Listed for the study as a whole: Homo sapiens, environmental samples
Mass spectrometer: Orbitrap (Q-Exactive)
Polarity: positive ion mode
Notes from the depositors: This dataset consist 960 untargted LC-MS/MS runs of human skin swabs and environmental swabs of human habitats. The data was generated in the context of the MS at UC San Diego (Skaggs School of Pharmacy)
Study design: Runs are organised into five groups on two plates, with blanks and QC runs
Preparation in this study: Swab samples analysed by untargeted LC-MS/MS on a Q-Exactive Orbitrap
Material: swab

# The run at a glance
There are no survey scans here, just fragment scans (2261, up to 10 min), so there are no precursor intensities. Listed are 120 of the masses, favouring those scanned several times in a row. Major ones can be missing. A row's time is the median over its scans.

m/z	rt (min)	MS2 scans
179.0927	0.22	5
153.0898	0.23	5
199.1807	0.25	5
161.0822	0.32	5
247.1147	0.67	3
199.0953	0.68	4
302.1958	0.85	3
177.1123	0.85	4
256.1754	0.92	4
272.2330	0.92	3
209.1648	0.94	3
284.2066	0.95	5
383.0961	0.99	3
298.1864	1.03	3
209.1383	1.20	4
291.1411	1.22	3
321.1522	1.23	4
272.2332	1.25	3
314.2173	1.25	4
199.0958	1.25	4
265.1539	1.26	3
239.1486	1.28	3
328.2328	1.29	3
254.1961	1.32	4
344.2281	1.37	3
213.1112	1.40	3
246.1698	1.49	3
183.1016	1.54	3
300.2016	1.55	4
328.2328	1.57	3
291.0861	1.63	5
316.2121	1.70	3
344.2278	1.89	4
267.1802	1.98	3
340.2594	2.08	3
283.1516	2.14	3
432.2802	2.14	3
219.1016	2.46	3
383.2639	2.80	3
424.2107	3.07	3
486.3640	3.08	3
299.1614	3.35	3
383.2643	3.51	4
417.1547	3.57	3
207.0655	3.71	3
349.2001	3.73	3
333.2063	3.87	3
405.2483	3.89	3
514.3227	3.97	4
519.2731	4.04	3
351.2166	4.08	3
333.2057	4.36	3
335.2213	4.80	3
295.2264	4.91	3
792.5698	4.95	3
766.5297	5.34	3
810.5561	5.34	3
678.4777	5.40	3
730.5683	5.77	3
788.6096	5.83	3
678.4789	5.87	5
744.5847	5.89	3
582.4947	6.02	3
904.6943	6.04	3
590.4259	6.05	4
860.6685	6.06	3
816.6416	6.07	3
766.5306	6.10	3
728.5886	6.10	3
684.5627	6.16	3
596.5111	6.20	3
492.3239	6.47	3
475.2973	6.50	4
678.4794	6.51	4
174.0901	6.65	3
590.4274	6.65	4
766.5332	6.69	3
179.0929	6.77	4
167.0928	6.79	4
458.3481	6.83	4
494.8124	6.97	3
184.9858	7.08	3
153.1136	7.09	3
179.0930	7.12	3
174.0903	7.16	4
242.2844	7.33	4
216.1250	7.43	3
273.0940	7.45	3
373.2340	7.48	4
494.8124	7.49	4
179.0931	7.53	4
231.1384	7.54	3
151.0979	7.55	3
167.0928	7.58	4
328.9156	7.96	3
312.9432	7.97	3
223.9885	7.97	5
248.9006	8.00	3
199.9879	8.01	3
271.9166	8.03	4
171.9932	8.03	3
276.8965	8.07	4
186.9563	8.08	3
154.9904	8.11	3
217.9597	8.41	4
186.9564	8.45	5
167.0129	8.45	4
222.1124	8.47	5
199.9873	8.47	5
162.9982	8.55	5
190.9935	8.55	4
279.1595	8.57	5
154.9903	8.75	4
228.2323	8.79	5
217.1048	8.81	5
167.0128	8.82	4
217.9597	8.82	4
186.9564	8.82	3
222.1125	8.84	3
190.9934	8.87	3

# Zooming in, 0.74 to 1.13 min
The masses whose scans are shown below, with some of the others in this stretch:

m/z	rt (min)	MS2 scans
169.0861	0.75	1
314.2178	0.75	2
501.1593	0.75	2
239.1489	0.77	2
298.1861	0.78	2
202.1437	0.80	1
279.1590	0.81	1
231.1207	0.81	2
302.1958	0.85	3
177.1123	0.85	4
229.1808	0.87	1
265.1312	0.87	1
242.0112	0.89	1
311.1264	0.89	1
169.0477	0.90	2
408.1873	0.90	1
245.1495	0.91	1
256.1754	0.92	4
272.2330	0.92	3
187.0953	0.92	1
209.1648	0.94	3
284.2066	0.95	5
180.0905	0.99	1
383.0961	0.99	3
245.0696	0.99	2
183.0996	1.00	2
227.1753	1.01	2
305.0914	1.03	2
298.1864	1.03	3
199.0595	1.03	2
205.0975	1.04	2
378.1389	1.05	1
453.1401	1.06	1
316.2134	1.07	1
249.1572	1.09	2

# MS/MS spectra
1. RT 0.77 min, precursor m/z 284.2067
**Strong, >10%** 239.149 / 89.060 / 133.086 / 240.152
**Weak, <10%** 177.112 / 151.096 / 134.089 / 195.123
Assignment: Tentatively 3,6,9,12,15-Pentaoxaheptadecan-1-ol, CCOCCOCCOCCOCCOCCO (C12H26O6, [M+NH4]+). Class: Organooxygen compounds.
Assigned peaks: 239.149 C10H23O6+; 195.123 C8H19O5+; 151.096 C6H15O4+; 89.060 C4H9O2+
Structure candidates for C12H26O6 [M+NH4]+, most likely first: 3,6,9,12,15-Pentaoxaheptadecan-1-ol, CCOCCOCCOCCOCCOCCO, p=0.55; not listed, p=0.45

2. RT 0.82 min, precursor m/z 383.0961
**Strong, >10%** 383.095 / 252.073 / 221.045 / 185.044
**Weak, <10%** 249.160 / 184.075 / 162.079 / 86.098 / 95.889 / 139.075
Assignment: Tentative composition C15H20NaO10+. This scan alone may not settle the call.

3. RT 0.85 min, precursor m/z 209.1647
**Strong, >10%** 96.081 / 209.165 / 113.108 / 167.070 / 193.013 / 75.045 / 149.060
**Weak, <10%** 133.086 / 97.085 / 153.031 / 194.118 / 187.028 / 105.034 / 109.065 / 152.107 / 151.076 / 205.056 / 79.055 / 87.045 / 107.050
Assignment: Tentative composition C12H21N2O+.
Assigned peaks: 209.165 precursor; 152.107 C9H14NO+; 113.108 C6H13N2+; 109.065 C7H9O+; 107.050 C7H7O+; 105.034 C7H5O+; 96.081 C6H10N+; 79.055 C6H7+

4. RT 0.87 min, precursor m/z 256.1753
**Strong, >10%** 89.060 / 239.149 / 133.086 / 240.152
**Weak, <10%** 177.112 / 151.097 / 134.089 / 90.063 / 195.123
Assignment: pentaethylene glycol, OCCOCCOCCOCCOCCO; C10H22O6, [M+NH4]+. No standard was run. Class: Organooxygen compounds.
Assigned peaks: 239.149 C10H23O6+; 195.123 C8H19O5+; 177.112 C8H17O4+; 151.097 C6H15O4+; 89.060 C4H9O2+
Structure candidates for C10H22O6 [M+NH4]+, most likely first: pentaethylene glycol, OCCOCCOCCOCCOCCO, p=0.91; not listed, p=0.09

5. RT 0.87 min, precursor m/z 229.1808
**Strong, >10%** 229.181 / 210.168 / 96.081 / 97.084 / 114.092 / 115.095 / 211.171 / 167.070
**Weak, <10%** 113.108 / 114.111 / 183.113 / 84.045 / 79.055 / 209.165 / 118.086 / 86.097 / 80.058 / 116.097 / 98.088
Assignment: No formula scored well. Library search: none.

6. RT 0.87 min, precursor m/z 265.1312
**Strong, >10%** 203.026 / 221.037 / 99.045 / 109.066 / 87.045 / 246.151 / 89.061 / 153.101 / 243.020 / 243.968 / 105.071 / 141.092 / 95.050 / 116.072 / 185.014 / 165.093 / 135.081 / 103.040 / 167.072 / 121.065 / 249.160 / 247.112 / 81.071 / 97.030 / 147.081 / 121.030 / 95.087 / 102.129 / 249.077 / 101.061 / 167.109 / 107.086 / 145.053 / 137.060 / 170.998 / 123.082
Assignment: Small ions: 121.065 C8H9O+, 107.086 C8H11+, 105.071 C8H9+. No formula scored well. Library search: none.

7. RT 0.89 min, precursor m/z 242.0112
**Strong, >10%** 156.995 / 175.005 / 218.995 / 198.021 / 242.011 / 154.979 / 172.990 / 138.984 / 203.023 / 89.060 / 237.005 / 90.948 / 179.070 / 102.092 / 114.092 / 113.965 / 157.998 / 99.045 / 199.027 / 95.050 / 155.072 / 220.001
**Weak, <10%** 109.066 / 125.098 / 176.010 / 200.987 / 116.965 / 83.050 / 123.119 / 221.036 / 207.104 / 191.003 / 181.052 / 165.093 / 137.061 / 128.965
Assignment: Likely iron adduct ion: FeC8H12NO4+.

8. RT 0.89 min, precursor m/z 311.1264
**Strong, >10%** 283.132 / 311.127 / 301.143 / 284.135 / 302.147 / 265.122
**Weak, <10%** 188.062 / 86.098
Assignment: Mass differences fit CO to 283.132, CH2O2 to 265.122. No formula scored well. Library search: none.

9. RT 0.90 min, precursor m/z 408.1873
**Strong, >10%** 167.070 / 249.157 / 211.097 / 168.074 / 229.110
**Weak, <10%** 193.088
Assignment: Tentatively COc1cc(CC(O)CO)cc(OC)c1OC1OC(CO)C(O)C(O)C1O or a related isomer (C17H26O10, [M+NH4]+).
Assigned peaks: 229.110 C14H15NO2+•; 211.097 C11H15O4+; 167.070 C9H11O3+

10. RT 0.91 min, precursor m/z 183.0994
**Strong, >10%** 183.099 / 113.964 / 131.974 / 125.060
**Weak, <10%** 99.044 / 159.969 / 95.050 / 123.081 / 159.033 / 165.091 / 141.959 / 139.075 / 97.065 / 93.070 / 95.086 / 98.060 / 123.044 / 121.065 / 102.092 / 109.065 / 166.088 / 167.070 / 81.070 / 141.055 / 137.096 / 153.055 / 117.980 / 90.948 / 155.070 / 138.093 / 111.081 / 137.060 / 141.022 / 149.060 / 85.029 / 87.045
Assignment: Small ions: 125.060 C7H9O2+, 123.044 C7H7O2+, 111.081 C7H11O+, 109.065 C7H9O+, 102.092 C5H12NO+, 87.045 C4H7O2+. No formula scored well. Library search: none.

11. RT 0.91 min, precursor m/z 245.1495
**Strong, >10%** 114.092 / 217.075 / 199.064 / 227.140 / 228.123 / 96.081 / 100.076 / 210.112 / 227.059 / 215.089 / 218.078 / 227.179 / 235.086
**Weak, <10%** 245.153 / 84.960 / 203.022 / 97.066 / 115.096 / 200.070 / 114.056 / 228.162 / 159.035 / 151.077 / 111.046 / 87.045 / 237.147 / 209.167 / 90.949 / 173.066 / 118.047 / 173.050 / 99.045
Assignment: Composition C11H21N2O4+; not identified further. This scan alone may not settle the call.

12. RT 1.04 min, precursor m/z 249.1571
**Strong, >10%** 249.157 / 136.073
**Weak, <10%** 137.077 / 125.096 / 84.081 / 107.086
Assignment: Composition C12H22N2NaO2+; not identified further.
Assigned peaks: 249.157 precursor; 136.073 C6H11NNaO+; 125.096 C8H13O+; 107.086 C8H11+; 84.081 C5H10N+

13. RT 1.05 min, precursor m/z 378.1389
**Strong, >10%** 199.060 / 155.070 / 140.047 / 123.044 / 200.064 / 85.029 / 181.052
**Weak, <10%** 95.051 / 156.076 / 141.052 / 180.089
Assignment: Glucosyringic acid, COc1cc(C(=O)O)cc(OC)c1OC1OC(CO)C(O)C(O)C1O or a close isomer (C15H20O10, [M+NH4]+). Class: Tannins.
Assigned peaks: 199.060 C9H11O5+; 181.052 C12H7NO+•; 155.070 C8H11O3+; 140.047 C7H8O3+•; 123.044 C7H7O2+; 85.029 C4H5O2+
Structure candidates for C15H20O10 [M+NH4]+, most likely first: Glucosyringic acid, COc1cc(C(=O)O)cc(OC)c1OC1OC(CO)C(O)C(O)C1O, p=0.40; Benzoic acid + 1O, 2MeO, O-Hex, COc1cc(C(=O)OC2OC(CO)C(O)C(O)C2O)cc(OC)c1O, p=0.12; not listed, p=0.48

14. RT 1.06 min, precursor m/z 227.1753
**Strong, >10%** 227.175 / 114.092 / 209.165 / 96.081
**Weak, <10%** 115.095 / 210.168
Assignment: Composition C12H23N2O2+; not identified further.
Assigned peaks: 227.175 precursor; 209.165 C12H21N2O+; 114.092 C6H12NO+; 96.081 C6H10N+

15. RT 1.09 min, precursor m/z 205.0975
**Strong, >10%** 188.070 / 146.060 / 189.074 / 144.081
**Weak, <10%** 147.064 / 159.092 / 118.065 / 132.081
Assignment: Neutral formula C11H12N2O2 ([M+H]+); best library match Tryptophan, SMILES NC(Cc1c[nH]c2ccccc12)C(=O)O. The isomer O=C(O)CNCc1c[nH]c2ccccc12 fits about as well. Belongs to Indoles and derivatives.
Assigned peaks: 188.070 C11H10NO2+; 159.092 C10H11N2+; 146.060 C9H8NO+; 144.081 C10H10N+; 132.081 C9H10N+; 118.065 C8H8N+

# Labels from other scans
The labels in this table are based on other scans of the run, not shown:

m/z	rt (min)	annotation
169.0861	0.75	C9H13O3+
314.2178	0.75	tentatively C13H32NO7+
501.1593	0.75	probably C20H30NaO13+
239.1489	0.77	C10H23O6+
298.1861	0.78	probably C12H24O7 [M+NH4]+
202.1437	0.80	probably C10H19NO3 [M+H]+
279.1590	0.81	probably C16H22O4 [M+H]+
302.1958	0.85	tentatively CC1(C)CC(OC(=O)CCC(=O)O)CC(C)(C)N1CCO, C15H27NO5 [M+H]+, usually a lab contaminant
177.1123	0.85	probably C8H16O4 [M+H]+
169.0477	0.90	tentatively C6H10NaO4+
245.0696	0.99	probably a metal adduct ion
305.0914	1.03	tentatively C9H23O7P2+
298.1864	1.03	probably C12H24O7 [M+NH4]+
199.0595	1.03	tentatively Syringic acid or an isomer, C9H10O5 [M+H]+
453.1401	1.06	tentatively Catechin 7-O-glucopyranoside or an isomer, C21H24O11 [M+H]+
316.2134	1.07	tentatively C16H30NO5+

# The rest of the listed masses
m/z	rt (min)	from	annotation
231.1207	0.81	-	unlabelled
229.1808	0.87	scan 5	unlabelled
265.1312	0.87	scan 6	unlabelled
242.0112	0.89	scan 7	probably an iron adduct ion
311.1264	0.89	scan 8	unlabelled
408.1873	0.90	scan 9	tentatively COc1cc(CC(O)CO)cc(OC)c1OC1OC(CO)C(O)C(O)C1O or an isomer, C17H26O10 [M+NH4]+
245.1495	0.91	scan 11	probably C11H21N2O4+
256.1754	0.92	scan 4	pentaethylene glycol, C10H22O6 [M+NH4]+, usually a lab contaminant
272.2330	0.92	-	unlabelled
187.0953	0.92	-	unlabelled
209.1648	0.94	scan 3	tentatively C12H21N2O+
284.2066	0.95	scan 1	tentatively 3,6,9,12,15-Pentaoxaheptadecan-1-ol, C12H26O6 [M+NH4]+, usually a lab contaminant
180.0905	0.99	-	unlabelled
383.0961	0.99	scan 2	tentatively C15H20NaO10+
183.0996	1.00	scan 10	unlabelled
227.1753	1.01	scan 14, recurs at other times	C12H23N2O2+ (perhaps background, or a peak's tail)
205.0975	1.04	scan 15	putatively Tryptophan or an isomer, C11H12N2O2 [M+H]+
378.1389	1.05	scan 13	Glucosyringic acid or an isomer, C15H20O10 [M+NH4]+
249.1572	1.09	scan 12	C12H22N2NaO2+